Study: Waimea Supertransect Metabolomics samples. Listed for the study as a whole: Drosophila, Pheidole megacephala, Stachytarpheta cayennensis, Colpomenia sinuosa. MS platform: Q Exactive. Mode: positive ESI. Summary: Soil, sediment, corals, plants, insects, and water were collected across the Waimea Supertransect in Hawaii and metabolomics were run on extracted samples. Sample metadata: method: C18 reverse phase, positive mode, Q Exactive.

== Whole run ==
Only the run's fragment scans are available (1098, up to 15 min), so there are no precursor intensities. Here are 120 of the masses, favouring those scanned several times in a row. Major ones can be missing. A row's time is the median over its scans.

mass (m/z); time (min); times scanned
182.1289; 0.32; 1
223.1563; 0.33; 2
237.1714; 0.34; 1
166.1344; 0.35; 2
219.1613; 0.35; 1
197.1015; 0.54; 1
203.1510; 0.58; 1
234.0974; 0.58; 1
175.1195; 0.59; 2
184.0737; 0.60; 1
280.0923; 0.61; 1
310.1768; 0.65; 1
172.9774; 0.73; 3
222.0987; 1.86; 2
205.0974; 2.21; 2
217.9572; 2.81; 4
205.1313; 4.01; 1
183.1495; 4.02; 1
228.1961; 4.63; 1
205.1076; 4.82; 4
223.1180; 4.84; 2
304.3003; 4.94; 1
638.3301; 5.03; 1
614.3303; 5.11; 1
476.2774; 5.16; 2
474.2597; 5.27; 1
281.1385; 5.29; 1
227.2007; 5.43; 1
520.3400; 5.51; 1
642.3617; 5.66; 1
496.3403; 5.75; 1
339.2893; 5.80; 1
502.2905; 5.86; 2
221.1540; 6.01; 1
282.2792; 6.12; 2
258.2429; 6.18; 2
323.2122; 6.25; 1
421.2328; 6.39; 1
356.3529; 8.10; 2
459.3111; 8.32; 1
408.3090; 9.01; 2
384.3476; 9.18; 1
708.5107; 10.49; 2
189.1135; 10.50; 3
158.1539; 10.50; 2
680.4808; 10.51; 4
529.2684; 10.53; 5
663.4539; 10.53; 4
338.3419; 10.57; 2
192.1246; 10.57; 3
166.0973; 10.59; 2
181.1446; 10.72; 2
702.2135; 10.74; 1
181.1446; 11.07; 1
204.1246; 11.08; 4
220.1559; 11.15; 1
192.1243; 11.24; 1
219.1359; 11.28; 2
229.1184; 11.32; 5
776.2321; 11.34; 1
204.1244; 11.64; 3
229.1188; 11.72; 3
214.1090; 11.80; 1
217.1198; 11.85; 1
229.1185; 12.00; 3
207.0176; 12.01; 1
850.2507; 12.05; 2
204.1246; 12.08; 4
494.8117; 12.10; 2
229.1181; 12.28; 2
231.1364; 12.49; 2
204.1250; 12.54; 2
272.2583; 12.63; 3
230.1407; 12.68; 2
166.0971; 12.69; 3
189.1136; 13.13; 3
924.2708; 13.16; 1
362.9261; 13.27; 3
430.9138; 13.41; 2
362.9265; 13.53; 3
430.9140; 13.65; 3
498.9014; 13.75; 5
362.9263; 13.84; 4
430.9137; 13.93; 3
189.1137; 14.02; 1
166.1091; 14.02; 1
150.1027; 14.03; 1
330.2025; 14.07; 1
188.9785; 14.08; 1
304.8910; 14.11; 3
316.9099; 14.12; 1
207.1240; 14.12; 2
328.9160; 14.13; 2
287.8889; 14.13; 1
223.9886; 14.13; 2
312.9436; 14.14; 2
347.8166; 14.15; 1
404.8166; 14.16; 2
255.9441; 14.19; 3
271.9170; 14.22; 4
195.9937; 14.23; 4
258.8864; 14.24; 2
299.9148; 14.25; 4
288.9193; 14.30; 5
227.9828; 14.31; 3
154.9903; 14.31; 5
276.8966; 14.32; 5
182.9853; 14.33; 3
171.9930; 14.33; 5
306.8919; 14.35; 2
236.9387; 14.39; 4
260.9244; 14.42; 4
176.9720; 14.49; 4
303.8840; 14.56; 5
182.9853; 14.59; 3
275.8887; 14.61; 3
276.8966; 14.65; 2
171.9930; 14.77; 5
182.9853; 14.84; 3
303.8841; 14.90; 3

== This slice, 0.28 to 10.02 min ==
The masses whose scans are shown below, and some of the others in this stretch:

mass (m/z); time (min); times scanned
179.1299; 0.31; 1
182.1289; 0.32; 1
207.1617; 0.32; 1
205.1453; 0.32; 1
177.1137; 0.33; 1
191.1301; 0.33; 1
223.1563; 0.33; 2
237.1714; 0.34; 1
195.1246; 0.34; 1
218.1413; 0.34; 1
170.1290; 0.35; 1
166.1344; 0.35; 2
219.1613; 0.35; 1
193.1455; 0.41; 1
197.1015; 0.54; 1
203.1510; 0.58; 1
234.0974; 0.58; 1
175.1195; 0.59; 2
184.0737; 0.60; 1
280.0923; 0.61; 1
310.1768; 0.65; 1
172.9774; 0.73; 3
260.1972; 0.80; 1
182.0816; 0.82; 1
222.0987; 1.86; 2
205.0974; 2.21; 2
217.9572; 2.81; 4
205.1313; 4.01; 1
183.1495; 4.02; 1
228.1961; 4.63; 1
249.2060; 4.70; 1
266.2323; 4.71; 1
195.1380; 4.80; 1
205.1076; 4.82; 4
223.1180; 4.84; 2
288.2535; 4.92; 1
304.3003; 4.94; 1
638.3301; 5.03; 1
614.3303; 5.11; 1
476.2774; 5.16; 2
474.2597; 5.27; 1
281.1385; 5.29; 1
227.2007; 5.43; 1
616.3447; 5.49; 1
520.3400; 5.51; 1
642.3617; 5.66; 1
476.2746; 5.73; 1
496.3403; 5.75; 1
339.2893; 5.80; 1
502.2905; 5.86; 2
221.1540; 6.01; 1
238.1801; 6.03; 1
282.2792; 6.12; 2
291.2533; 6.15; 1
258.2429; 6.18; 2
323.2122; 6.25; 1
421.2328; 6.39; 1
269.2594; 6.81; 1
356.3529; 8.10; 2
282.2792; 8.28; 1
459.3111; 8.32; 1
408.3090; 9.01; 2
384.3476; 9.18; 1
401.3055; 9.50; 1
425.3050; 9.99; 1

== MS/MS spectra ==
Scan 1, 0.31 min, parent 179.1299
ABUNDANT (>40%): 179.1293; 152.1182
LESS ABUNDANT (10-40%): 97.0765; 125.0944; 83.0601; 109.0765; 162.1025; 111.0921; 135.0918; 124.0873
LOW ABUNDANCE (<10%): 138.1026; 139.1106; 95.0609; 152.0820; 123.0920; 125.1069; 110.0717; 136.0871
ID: Ion C9H15N4+, likely [M+H]+ of C9H14N4; structure open. (p = 0.76).
Annotated peaks:
m/z 179.1293 precursor
m/z 162.1025 C9H12N3+ (loss of NH3)
m/z 152.1182 C8H14N3+ (loss of HCN)
m/z 138.1026 C7H12N3+ (loss of C2H3N)
m/z 136.0871 C7H10N3+ (loss of C2H5N)
m/z 135.0918 C8H11N2+ (loss of CH4N2)
m/z 125.1069 C7H13N2+ (loss of C2H2N2)
m/z 124.0873 C6H10N3+ (loss of C3H5N)
m/z 123.0920 C7H11N2+ (loss of C2H4N2)
m/z 111.0921 C6H11N2+ (loss of C3H4N2)
m/z 110.0717 C5H8N3+ (loss of C4H7N)
m/z 109.0765 C6H9N2+ (loss of C3H6N2)
m/z 97.0765 C5H9N2+ (loss of C4H6N2)
m/z 95.0609 C5H7N2+ (loss of C4H8N2)
m/z 83.0601 C4H7N2+ (loss of C5H8N2)
Ranked candidates for C9H14N4 [M+H]+:
2-[4-(cyanomethyl)-1,4-diazepan-1-yl]acetonitrile, N#CCN1CCCN(CC#N)CC1, p=10%
not listed, p=90%

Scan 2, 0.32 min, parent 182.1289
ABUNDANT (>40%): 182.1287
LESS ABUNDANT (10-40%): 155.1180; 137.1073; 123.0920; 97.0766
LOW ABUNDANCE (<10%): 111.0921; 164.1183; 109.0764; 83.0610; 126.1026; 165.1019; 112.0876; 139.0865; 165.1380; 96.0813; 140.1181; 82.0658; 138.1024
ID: Ion formula C9H16N3O+; adduct and structure open. (p = 0.95).
Annotated peaks:
m/z 182.1287 precursor
m/z 164.1183 C9H14N3+ (loss of H2O)
m/z 155.1180 C8H15N2O+ (loss of HCN)
m/z 140.1181 C7H14N3+ (loss of C2H2O)
m/z 139.0865 C7H11N2O+ (loss of C2H5N)
m/z 138.1024 C7H12N3+ (loss of C2H4O)
m/z 137.1073 C8H13N2+ (loss of CH3NO)
m/z 126.1026 C6H12N3+ (loss of C3H4O)
m/z 123.0920 C7H11N2+ (loss of C2H5NO)
m/z 112.0876 C5H10N3+ (loss of C4H6O)
m/z 111.0921 C6H11N2+ (loss of C3H5NO)
m/z 109.0764 C6H9N2+ (loss of C3H7NO)
m/z 97.0766 C5H9N2+ (loss of C4H7NO)
m/z 96.0813 C6H10N+ (loss of C3H6N2O)
m/z 83.0610 C4H7N2+ (loss of C5H9NO)
m/z 82.0658 C5H8N+

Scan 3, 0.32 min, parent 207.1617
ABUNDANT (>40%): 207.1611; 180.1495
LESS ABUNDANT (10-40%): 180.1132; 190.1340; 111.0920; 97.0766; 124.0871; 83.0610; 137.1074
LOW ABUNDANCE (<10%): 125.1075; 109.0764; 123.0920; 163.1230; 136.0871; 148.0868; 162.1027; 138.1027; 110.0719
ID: Ion formula C11H19N4+; adduct and structure open. Another ion of the same compound would help confirm this. (p = 0.91).
Annotated peaks:
m/z 207.1611 precursor
m/z 190.1340 C11H16N3+ (loss of NH3)
m/z 180.1495 C10H18N3+ (loss of HCN)
m/z 163.1230 C10H15N2+ (loss of CH4N2)
m/z 162.1027 C9H12N3+ (loss of C2H7N)
m/z 148.0868 C8H10N3+ (loss of C3H9N)
m/z 138.1027 C7H12N3+ (loss of C4H7N)
m/z 137.1074 C8H13N2+ (loss of C3H6N2)
m/z 136.0871 C7H10N3+ (loss of C4H9N)
m/z 125.1075 C7H13N2+ (loss of C4H6N2)
m/z 124.0871 C6H10N3+ (loss of C5H9N)
m/z 123.0920 C7H11N2+ (loss of C4H8N2)
m/z 111.0920 C6H11N2+ (loss of C5H8N2)
m/z 110.0719 C5H8N3+ (loss of C6H11N)
m/z 109.0764 C6H9N2+ (loss of C5H10N2)
m/z 97.0766 C5H9N2+
m/z 83.0610 C4H7N2+

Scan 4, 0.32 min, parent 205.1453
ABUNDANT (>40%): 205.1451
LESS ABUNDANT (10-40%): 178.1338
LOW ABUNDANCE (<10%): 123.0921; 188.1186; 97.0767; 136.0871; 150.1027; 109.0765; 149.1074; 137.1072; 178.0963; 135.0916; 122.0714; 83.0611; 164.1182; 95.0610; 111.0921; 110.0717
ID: Precursor loses NH3 to 188.1186. Fragments with one fitting formula: 164.1182 C9H14N3+, 150.1027 C8H12N3+, 149.1074 C9H13N2+, 137.1072 C8H13N2+, 136.0871 C7H10N3+, 135.0916 C8H11N2+, 123.0921 C7H11N2+, 122.0714 C6H8N3+, 111.0921 C6H11N2+, 110.0717 C5H8N3+, 109.0765 C6H9N2+, 97.0767 C5H9N2+, 95.0610 C5H7N2+, 83.0611 C4H7N2+.

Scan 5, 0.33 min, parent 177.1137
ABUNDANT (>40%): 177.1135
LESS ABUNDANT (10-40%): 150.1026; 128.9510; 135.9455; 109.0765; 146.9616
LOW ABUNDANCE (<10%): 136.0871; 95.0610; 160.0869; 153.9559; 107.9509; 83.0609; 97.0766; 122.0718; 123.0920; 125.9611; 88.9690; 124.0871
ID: Ion formula probably C9H13N4+. (p = 0.54).
Annotated peaks:
m/z 177.1135 precursor
m/z 160.0869 C9H10N3+ (loss of NH3)
m/z 150.1026 C8H12N3+ (loss of HCN)
m/z 136.0871 C7H10N3+ (loss of C2H3N)
m/z 124.0871 C6H10N3+ (loss of C3H3N)
m/z 123.0920 C7H11N2+ (loss of C2H2N2)
m/z 122.0718 C6H8N3+ (loss of C3H5N)
m/z 109.0765 C6H9N2+ (loss of C3H4N2)
m/z 97.0766 C5H9N2+ (loss of C4H4N2)
m/z 95.0610 C5H7N2+ (loss of C4H6N2)
m/z 83.0609 C4H7N2+ (loss of C5H6N2)
Ranked candidates for C9H12N4 [M+H]+:
3-[bis(2-cyanoethyl)amino]propanenitrile, N#CCCN(CCC#N)CCC#N, p=16%
not listed, p=84%

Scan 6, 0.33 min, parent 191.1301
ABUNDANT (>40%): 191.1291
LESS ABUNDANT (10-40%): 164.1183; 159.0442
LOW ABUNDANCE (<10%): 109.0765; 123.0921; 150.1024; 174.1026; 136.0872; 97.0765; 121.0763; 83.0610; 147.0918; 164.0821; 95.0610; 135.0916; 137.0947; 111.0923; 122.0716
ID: Ion formula probably C10H15N4+. (p = 0.54).
Annotated peaks:
m/z 191.1291 precursor
m/z 174.1026 C10H12N3+ (loss of NH3)
m/z 164.1183 C9H14N3+ (loss of HCN)
m/z 150.1024 C8H12N3+ (loss of C2H3N)
m/z 147.0918 C9H11N2+ (loss of CH4N2)
m/z 137.0947 C7H11N3+•
m/z 136.0872 C7H10N3+ (loss of C3H5N)
m/z 135.0916 C8H11N2+ (loss of C2H4N2)
m/z 123.0921 C7H11N2+ (loss of C3H4N2)
m/z 122.0716 C6H8N3+ (loss of C4H7N)
m/z 121.0763 C7H9N2+ (loss of C3H6N2)
m/z 111.0923 C6H11N2+ (loss of C4H4N2)
m/z 109.0765 C6H9N2+ (loss of C4H6N2)
m/z 97.0765 C5H9N2+ (loss of C5H6N2)
m/z 95.0610 C5H7N2+ (loss of C5H8N2)
m/z 83.0610 C4H7N2+

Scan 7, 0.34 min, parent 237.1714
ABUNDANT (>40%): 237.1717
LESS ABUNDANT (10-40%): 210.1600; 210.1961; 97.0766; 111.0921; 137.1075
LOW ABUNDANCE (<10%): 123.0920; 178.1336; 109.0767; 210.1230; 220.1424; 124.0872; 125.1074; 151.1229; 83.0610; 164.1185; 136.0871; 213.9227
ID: Fragments with one fitting formula: 164.1185 C9H14N3+, 151.1229 C9H15N2+, 137.1075 C8H13N2+, 136.0871 C7H10N3+, 125.1074 C7H13N2+, 124.0872 C6H10N3+, 123.0920 C7H11N2+, 111.0921 C6H11N2+, 109.0767 C6H9N2+, 97.0766 C5H9N2+, 83.0610 C4H7N2+.

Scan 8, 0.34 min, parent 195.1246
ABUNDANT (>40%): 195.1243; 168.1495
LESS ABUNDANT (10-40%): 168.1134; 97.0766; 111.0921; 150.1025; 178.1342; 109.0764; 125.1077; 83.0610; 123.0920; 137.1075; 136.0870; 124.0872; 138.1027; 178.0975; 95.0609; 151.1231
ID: Ion formula C9H15N4O+; adduct and structure open. Another ion of the same compound would help confirm this. (p = 0.95).
Annotated peaks:
m/z 195.1243 precursor
m/z 178.0975 C9H12N3O+ (loss of NH3)
m/z 168.1134 C8H14N3O+ (loss of HCN)
m/z 150.1025 C8H12N3+ (loss of CH3NO)
m/z 138.1027 C7H12N3+ (loss of C2H3NO)
m/z 137.1075 C8H13N2+ (loss of CH2N2O)
m/z 136.0870 C7H10N3+ (loss of C2H5NO)
m/z 125.1077 C7H13N2+ (loss of C2H2N2O)
m/z 124.0872 C6H10N3+ (loss of C3H5NO)
m/z 123.0920 C7H11N2+ (loss of C2H4N2O)
m/z 111.0921 C6H11N2+ (loss of C3H4N2O)
m/z 109.0764 C6H9N2+ (loss of C3H6N2O)
m/z 97.0766 C5H9N2+ (loss of C4H6N2O)
m/z 95.0609 C5H7N2+
m/z 83.0610 C4H7N2+

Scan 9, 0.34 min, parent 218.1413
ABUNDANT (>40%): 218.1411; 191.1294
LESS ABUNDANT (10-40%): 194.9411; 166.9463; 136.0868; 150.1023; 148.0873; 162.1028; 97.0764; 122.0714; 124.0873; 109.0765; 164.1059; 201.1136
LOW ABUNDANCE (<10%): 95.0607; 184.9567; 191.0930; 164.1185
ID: Ion formula probably C11H16N5+. Another ion of the same compound would help confirm this. (p = 0.84).
Annotated peaks:
m/z 218.1411 precursor
m/z 201.1136 C11H13N4+ (loss of NH3)
m/z 191.1294 C10H15N4+ (loss of HCN)
m/z 164.1185 C9H14N3+ (loss of C2H2N2)
m/z 164.1059 C8H12N4+•
m/z 162.1028 C9H12N3+ (loss of C2H4N2)
m/z 150.1023 C8H12N3+ (loss of C3H4N2)
m/z 148.0873 C8H10N3+ (loss of C3H6N2)
m/z 136.0868 C7H10N3+ (loss of C4H6N2)
m/z 124.0873 C6H10N3+ (loss of C5H6N2)
m/z 122.0714 C6H8N3+ (loss of C5H8N2)
m/z 109.0765 C6H9N2+
m/z 97.0764 C5H9N2+
m/z 95.0607 C5H7N2+

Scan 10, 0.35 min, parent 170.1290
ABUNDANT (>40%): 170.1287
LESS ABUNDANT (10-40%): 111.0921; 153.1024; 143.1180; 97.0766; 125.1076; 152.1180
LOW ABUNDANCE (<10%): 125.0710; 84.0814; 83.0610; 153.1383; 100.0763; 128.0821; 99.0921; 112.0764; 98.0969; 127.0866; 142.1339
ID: Ion formula C8H16N3O+; adduct and structure open. (p = 0.97).
Annotated peaks:
m/z 170.1287 precursor
m/z 153.1024 C8H13N2O+ (loss of NH3)
m/z 152.1180 C8H14N3+ (loss of H2O)
m/z 143.1180 C7H15N2O+ (loss of HCN)
m/z 142.1339 C7H16N3+ (loss of CO)
m/z 128.0821 C5H10N3O+ (loss of C3H6)
m/z 127.0866 C6H11N2O+ (loss of C2H5N)
m/z 125.1076 C7H13N2+ (loss of CH3NO)
m/z 125.0710 C6H9N2O+ (loss of C2H7N)
m/z 112.0764 C6H10NO+ (loss of C2H6N2)
m/z 111.0921 C6H11N2+ (loss of C2H5NO)
m/z 100.0763 C5H10NO+ (loss of C3H6N2)
m/z 99.0921 C5H11N2+ (loss of C3H5NO)
m/z 98.0969 C6H12N+ (loss of C2H4N2O)
m/z 97.0766 C5H9N2+ (loss of C3H7NO)
m/z 84.0814 C5H10N+ (loss of C3H6N2O)
m/z 83.0610 C4H7N2+ (loss of C4H9NO)

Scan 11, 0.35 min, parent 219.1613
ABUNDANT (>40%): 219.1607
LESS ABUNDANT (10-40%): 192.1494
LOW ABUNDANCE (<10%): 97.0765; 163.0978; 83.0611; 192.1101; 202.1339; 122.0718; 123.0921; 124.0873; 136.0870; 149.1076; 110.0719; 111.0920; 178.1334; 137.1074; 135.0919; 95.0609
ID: Fragments with one fitting formula: 149.1076 C9H13N2+, 137.1074 C8H13N2+, 136.0870 C7H10N3+, 135.0919 C8H11N2+, 124.0873 C6H10N3+, 123.0921 C7H11N2+, 122.0718 C6H8N3+, 111.0920 C6H11N2+, 110.0719 C5H8N3+, 97.0765 C5H9N2+, 95.0609 C5H7N2+, 83.0611 C4H7N2+. Possible markers: 110.0719 (histidine immonium).

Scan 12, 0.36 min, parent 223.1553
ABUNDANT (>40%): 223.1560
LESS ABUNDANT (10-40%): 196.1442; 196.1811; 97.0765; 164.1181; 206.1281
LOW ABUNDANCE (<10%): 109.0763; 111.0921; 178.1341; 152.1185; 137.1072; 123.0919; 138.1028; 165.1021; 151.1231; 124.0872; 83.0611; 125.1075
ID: Ion formula probably C11H19N4O+. (p = 0.69).
Annotated peaks:
m/z 223.1560 precursor
m/z 178.1341 C10H16N3+ (loss of CH3NO)
m/z 165.1021 C9H13N2O+ (loss of C2H6N2)
m/z 164.1181 C9H14N3+ (loss of C2H5NO)
m/z 152.1185 C8H14N3+ (loss of C3H5NO)
m/z 151.1231 C9H15N2+ (loss of C2H4N2O)
m/z 138.1028 C7H12N3+ (loss of C4H7NO)
m/z 137.1072 C8H13N2+ (loss of C3H6N2O)
m/z 125.1075 C7H13N2+ (loss of C4H6N2O)
m/z 124.0872 C6H10N3+ (loss of C5H9NO)
m/z 123.0919 C7H11N2+
m/z 111.0921 C6H11N2+
m/z 109.0763 C6H9N2+
m/z 97.0765 C5H9N2+
m/z 83.0611 C4H7N2+

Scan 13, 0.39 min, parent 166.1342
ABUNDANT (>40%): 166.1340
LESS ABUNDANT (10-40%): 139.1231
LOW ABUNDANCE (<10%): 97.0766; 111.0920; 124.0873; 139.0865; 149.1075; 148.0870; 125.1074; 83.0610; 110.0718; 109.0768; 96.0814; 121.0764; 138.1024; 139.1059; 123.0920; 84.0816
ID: Ion formula C9H16N3+; adduct and structure open. (p = 0.94).
Annotated peaks:
m/z 166.1340 precursor
m/z 149.1075 C9H13N2+ (loss of NH3)
m/z 139.1231 C8H15N2+ (loss of HCN)
m/z 138.1024 C7H12N3+ (loss of C2H4)
m/z 125.1074 C7H13N2+ (loss of C2H3N)
m/z 124.0873 C6H10N3+ (loss of C3H6)
m/z 123.0920 C7H11N2+ (loss of C2H5N)
m/z 121.0764 C7H9N2+ (loss of C2H7N)
m/z 111.0920 C6H11N2+ (loss of C3H5N)
m/z 110.0718 C5H8N3+ (loss of C4H8)
m/z 109.0768 C6H9N2+ (loss of C3H7N)
m/z 97.0766 C5H9N2+ (loss of C4H7N)
m/z 96.0814 C6H10N+ (loss of C3H6N2)
m/z 84.0816 C5H10N+ (loss of C4H6N2)
m/z 83.0610 C4H7N2+ (loss of C5H9N)

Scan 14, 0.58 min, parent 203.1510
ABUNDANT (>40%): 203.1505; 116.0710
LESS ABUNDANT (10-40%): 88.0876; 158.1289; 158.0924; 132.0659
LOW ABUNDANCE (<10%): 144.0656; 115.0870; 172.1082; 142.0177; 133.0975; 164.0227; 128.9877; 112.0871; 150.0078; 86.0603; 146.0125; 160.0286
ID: Ion C8H19N4O2+, likely [M+H]+ of C8H18N4O2; structure open. (p = 0.97). Class: Carboxylic acids and derivatives.
Annotated peaks:
m/z 203.1505 precursor
m/z 172.1082 C7H14N3O2+ (loss of CH5N)
m/z 158.1289 C7H16N3O+ (loss of CH3NO)
m/z 158.0924 C6H12N3O2+ (loss of C2H7N)
m/z 133.0975 C5H13N2O2+ (loss of C3H6N2)
m/z 116.0710 C5H10NO2+ (loss of C3H9N3)
m/z 115.0870 C5H11N2O+ (loss of C3H8N2O)
m/z 112.0871 C5H10N3+ (loss of C3H9NO2)
m/z 88.0876 C3H10N3+
m/z 86.0603 C4H8NO+
Ranked candidates for C8H18N4O2 [M+H]+:
Symmetric dimethylarginine, CN=C(NC)NCCCC(N)C(=O)O, p=39%
not listed, p=61%

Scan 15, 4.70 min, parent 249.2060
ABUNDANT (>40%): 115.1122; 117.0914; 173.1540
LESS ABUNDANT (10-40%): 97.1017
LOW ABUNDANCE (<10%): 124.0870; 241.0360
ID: Ion C13H29O4+, likely [M+H]+ of C13H28O4; structure open. (p = 0.99). Class: Organooxygen compounds.
Annotated peaks:
m/z 173.1540 C10H21O2+ (loss of C3H8O2)
m/z 117.0914 C6H13O2+
m/z 115.1122 C7H15O+
m/z 97.1017 C7H13+

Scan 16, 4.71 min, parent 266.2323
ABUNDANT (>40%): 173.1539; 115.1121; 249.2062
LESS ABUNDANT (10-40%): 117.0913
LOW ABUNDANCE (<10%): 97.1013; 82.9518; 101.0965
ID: Elutes with scan 15, and the two masses fit one molecule, C13H28O4, as [M+H]+ there and [M+NH4]+ here. Likely Tri(propylene glycol) butyl ether, CCCCOCC(C)OCC(C)OCC(C)O (C13H28O4, [M+NH4]+). (p = 0.71). Class: Organooxygen compounds.
Annotated peaks:
m/z 249.2062 C13H29O4+ (loss of NH3)
m/z 173.1539 C10H21O2+ (*C(C)COC(C)COCCCC)
m/z 117.0913 C6H13O2+ (*CC(C)OCC(C)O)
m/z 115.1121 C7H15O+ (*C(C)COCCCC)
m/z 101.0965 C6H13O+
m/z 97.1013 C7H13+
Ranked candidates for C13H28O4 [M+NH4]+:
Tri(propylene glycol) butyl ether, CCCCOCC(C)OCC(C)OCC(C)O, p=71%
3-[3-(3-butoxypropoxy)propoxy]propan-1-ol, CCCCOCCCOCCCOCCCO, p=8%
not listed, p=21%

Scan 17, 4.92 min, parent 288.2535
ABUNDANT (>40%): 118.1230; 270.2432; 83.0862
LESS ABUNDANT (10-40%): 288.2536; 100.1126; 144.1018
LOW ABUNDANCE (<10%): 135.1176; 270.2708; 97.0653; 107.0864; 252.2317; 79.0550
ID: Ion C16H34NO3+, likely [M+H]+ of C16H33NO3; structure open. (p = 1.00). Class: Fatty Acyls.
Annotated peaks:
m/z 288.2536 precursor
m/z 270.2432 C16H32NO2+ (loss of H2O)
m/z 144.1018 C7H14NO2+
m/z 118.1230 C6H16NO+
m/z 100.1126 C6H14N+
m/z 83.0862 C6H11+

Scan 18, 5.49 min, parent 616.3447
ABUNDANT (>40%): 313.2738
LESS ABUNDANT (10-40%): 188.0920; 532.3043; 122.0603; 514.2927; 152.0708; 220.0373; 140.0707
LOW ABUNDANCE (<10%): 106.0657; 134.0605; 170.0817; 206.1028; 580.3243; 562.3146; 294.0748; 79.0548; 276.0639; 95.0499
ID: Ion C27H55NO12P+, likely [M+H]+ of C27H54NO12P; structure open. (p = 0.94). Class: Glycerophospholipids.
Annotated peaks:
m/z 580.3243 C27H51NO10P+ (loss of 2 H2O)
m/z 532.3043 C26H47NO8P+
m/z 313.2738 C19H37O3+
m/z 220.0373 C7H11NO5P+
m/z 206.1028 C8H16NO5+
m/z 188.0920 C8H14NO4+
m/z 170.0817 C8H12NO3+
m/z 152.0708 C8H10NO2+
m/z 140.0707 C7H10NO2+
m/z 134.0605 C8H8NO+
m/z 122.0603 C7H8NO+
m/z 106.0657 C7H8N+
Ranked candidates for C27H54NO12P [M+H]+:
CCCCCCCCCCCCCCCC(=O)OCC(O)COP(=O)(O)OCCNCC1(O)OCC(O)C(O)C1O, p=24%
CCCCCCCCCCCCCCCC(=O)OC(CO)COP(=O)(O)OCCNCC1(O)OCC(O)C(O)C1O, p=9%
not listed, p=67%

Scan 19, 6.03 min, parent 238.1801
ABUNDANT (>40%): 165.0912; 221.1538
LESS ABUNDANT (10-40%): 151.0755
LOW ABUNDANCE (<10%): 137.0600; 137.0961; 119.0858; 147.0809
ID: Ion formula C14H24NO2+; adduct and structure open. (p = 1.00).
Annotated peaks:
m/z 221.1538 C14H21O2+ (loss of NH3)
m/z 165.0912 C10H13O2+ (loss of C4H11N)
m/z 151.0755 C9H11O2+ (loss of C5H13N)
m/z 137.0961 C9H13O+
m/z 137.0600 C8H9O2+
m/z 119.0858 C9H11+

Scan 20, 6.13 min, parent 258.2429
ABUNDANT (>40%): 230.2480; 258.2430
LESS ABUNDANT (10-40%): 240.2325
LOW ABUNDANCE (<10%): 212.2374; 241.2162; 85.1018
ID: Ion C15H32NO2+, likely [M+H]+ of C15H31NO2; structure open. (p = 0.94).
Annotated peaks:
m/z 258.2430 precursor
m/z 240.2325 C15H30NO+ (loss of H2O)
m/z 230.2480 C14H32NO+ (loss of CO)
m/z 212.2374 C14H30N+ (loss of CH2O2)

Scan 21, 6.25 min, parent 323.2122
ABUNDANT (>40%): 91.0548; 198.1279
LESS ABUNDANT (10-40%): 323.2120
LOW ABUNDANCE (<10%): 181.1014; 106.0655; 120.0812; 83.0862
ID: Ion C21H27N2O+, likely [M+H]+ of C21H26N2O; structure open. (p = 0.99). Class: Benzene and substituted derivatives.
Annotated peaks:
m/z 323.2120 precursor
m/z 198.1279 C14H16N+
m/z 181.1014 C14H13+
m/z 106.0655 C7H8N+
m/z 91.0548 C7H7+
Ranked candidates for C21H26N2O [M+H]+:
3-Cyclohexyl-1,1-dibenzylurea, O=C(NC1CCCCC1)N(Cc1ccccc1)Cc1ccccc1, p=35%
not listed, p=65%

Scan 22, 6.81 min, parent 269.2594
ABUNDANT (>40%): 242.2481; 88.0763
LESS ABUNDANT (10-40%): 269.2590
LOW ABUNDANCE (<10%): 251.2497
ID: Ion C16H33N2O+; neutral C16H32N2O, RDBE 2; structure open.
Annotated peaks:
m/z 269.2590 precursor
m/z 242.2481 C15H32NO+ (loss of HCN)
m/z 88.0763 C4H10NO+

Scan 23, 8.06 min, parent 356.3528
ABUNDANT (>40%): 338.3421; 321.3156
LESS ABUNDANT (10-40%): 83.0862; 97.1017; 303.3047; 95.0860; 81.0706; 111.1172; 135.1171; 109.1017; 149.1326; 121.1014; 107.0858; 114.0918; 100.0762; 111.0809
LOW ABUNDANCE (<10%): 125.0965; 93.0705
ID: Ion formula C22H46NO2+; adduct and structure open. (p = 1.00). Class: Fatty Acyls.
Annotated peaks:
m/z 338.3421 C22H44NO+ (loss of H2O)
m/z 321.3156 C22H41O+ (loss of H2O + NH3)
m/z 303.3047 C22H39+ (loss of 2 H2O + NH3)
m/z 149.1326 C11H17+
m/z 135.1171 C10H15+
m/z 125.0965 C8H13O+
m/z 121.1014 C9H13+
m/z 114.0918 C6H12NO+
m/z 111.1172 C8H15+
m/z 111.0809 C7H11O+
m/z 109.1017 C8H13+
m/z 107.0858 C8H11+
m/z 100.0762 C5H10NO+
m/z 97.1017 C7H13+
m/z 95.0860 C7H11+
m/z 93.0705 C7H9+
m/z 83.0862 C6H11+
m/z 81.0706 C6H9+

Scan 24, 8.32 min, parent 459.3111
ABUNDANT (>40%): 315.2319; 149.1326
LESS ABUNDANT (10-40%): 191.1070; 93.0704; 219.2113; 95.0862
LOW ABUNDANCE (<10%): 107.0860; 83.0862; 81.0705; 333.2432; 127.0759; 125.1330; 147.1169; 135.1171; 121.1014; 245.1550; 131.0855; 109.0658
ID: Ion formula C28H43O5+; adduct and structure open. (p = 0.98). Class: Prenol lipids.
Annotated peaks:
m/z 333.2432 C21H33O3+
m/z 315.2319 C21H31O2+
m/z 245.1550 C16H21O2+
m/z 219.2113 C16H27+
m/z 191.1070 C12H15O2+
m/z 149.1326 C11H17+
m/z 147.1169 C11H15+
m/z 135.1171 C10H15+
m/z 131.0855 C10H11+
m/z 127.0759 C7H11O2+
m/z 125.1330 C9H17+
m/z 121.1014 C9H13+
m/z 109.0658 C7H9O+
m/z 107.0860 C8H11+
m/z 95.0862 C7H11+
m/z 93.0704 C7H9+
m/z 83.0862 C6H11+
m/z 81.0705 C6H9+

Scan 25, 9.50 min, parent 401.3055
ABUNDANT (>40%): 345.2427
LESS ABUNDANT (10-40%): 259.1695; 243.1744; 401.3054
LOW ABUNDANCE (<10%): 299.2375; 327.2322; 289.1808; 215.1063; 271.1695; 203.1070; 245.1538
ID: Ion formula C26H41O3+; adduct and structure open. (p = 0.99).
Annotated peaks:
m/z 401.3054 precursor
m/z 345.2427 C22H33O3+ (loss of C4H8)
m/z 327.2322 C22H31O2+ (loss of C4H10O)
m/z 299.2375 C21H31O+
m/z 289.1808 C18H25O3+
m/z 271.1695 C18H23O2+
m/z 259.1695 C17H23O2+
m/z 243.1744 C17H23O+

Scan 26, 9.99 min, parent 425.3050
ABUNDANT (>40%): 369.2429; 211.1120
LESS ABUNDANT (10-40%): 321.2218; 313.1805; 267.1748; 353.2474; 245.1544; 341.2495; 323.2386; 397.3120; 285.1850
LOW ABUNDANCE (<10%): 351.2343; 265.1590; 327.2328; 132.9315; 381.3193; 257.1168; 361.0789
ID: Ion formula C28H41O3+; adduct and structure open. (p = 0.94).
Annotated peaks:
m/z 397.3120 C27H41O2+ (loss of CO)
m/z 369.2429 C24H33O3+ (loss of C4H8)
m/z 353.2474 C24H33O2+ (loss of C4H8O)
m/z 351.2343 C24H31O2+ (loss of C4H10O)
m/z 341.2495 C23H33O2+ (loss of C5H8O)
m/z 327.2328 C22H31O2+ (loss of C6H10O)
m/z 323.2386 C23H31O+
m/z 321.2218 C23H29O+
m/z 313.1805 C20H25O3+
m/z 285.1850 C19H25O2+
m/z 267.1748 C19H23O+
m/z 265.1590 C19H21O+
m/z 245.1544 C16H21O2+
m/z 211.1120 C15H15O+

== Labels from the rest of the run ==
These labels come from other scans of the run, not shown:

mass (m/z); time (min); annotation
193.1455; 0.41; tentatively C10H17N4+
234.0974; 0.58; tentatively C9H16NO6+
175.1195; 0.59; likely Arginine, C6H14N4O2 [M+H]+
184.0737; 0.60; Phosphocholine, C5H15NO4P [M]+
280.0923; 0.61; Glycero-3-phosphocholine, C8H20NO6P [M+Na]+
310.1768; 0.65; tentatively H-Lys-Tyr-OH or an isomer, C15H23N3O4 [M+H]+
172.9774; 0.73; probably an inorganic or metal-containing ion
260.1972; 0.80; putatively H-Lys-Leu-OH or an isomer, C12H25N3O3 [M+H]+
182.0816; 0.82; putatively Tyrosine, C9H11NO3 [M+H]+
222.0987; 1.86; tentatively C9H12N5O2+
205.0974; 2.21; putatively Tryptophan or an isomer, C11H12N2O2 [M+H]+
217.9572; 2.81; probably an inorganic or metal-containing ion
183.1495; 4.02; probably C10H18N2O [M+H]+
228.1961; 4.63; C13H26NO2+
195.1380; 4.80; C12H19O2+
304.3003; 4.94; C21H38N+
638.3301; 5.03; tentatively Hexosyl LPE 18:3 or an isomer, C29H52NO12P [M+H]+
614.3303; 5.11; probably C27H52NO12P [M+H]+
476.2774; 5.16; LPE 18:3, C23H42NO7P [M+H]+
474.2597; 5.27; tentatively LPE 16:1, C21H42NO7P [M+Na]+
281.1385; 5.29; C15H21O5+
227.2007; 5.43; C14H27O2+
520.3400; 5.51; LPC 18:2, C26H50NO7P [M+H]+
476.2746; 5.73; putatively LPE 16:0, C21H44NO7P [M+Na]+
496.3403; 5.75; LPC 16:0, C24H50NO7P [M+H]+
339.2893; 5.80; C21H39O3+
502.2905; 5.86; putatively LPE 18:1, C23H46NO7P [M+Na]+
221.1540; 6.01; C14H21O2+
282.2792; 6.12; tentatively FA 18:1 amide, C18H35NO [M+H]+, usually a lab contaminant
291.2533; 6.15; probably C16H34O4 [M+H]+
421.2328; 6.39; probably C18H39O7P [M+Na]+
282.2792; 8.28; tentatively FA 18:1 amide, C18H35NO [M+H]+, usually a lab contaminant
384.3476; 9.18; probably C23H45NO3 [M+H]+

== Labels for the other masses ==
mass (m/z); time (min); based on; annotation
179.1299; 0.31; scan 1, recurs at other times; probably C9H14N4 [M+H]+ (perhaps background, or a peak's tail)
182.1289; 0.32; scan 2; C9H16N3O+
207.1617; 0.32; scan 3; probably C11H19N4+
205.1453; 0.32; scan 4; unassigned
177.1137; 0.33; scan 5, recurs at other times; tentatively C9H13N4+ (perhaps background, or a peak's tail)
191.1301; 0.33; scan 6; tentatively C10H15N4+
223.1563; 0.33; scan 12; tentatively C11H19N4O+
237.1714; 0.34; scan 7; unassigned
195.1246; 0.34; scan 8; probably C9H15N4O+
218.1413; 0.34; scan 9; tentatively C11H16N5+
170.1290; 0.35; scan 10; C8H16N3O+
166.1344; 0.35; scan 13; C9H16N3+
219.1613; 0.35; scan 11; unassigned
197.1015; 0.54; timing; probably [M+Na]+ of the molecule that gives 175.1195 (likely Arginine)
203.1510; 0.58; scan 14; probably C8H18N4O2 [M+H]+
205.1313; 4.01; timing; probably [M+Na]+ of the molecule that gives 183.1495 (C10H18N2O)
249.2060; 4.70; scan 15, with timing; probably [M+H]+ of the molecule that gives 266.2323 (likely Tri(propylene glycol) butyl ether), usually a lab contaminant
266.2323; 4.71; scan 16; likely Tri(propylene glycol) butyl ether, C13H28O4 [M+NH4]+, usually a lab contaminant
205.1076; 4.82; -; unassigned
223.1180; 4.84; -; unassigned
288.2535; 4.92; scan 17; probably C16H33NO3 [M+H]+
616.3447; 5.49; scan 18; probably C27H54NO12P [M+H]+
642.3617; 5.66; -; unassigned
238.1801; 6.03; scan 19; C14H24NO2+
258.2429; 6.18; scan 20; probably C15H31NO2 [M+H]+
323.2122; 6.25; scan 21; probably C21H26N2O [M+H]+
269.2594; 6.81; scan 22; C16H33N2O+
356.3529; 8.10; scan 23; C22H46NO2+
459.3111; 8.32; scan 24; C28H43O5+
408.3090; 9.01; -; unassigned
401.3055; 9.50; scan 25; C26H41O3+
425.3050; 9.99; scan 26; C28H41O3+

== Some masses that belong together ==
- At 0.59 min, 2 masses probably come from one molecule, likely Arginine (C6H14N4O2): 175.1195 [M+H]+ and 197.1015 [M+Na]+.
- At 4.02 min, 2 masses probably come from one molecule, C10H18N2O: 183.1495 [M+H]+ and 205.1313 [M+Na]+.
- At 4.71 min, 2 masses probably come from one molecule, likely Tri(propylene glycol) butyl ether (C13H28O4), usually a lab contaminant: 266.2323 [M+NH4]+ and 249.2060 [M+H]+.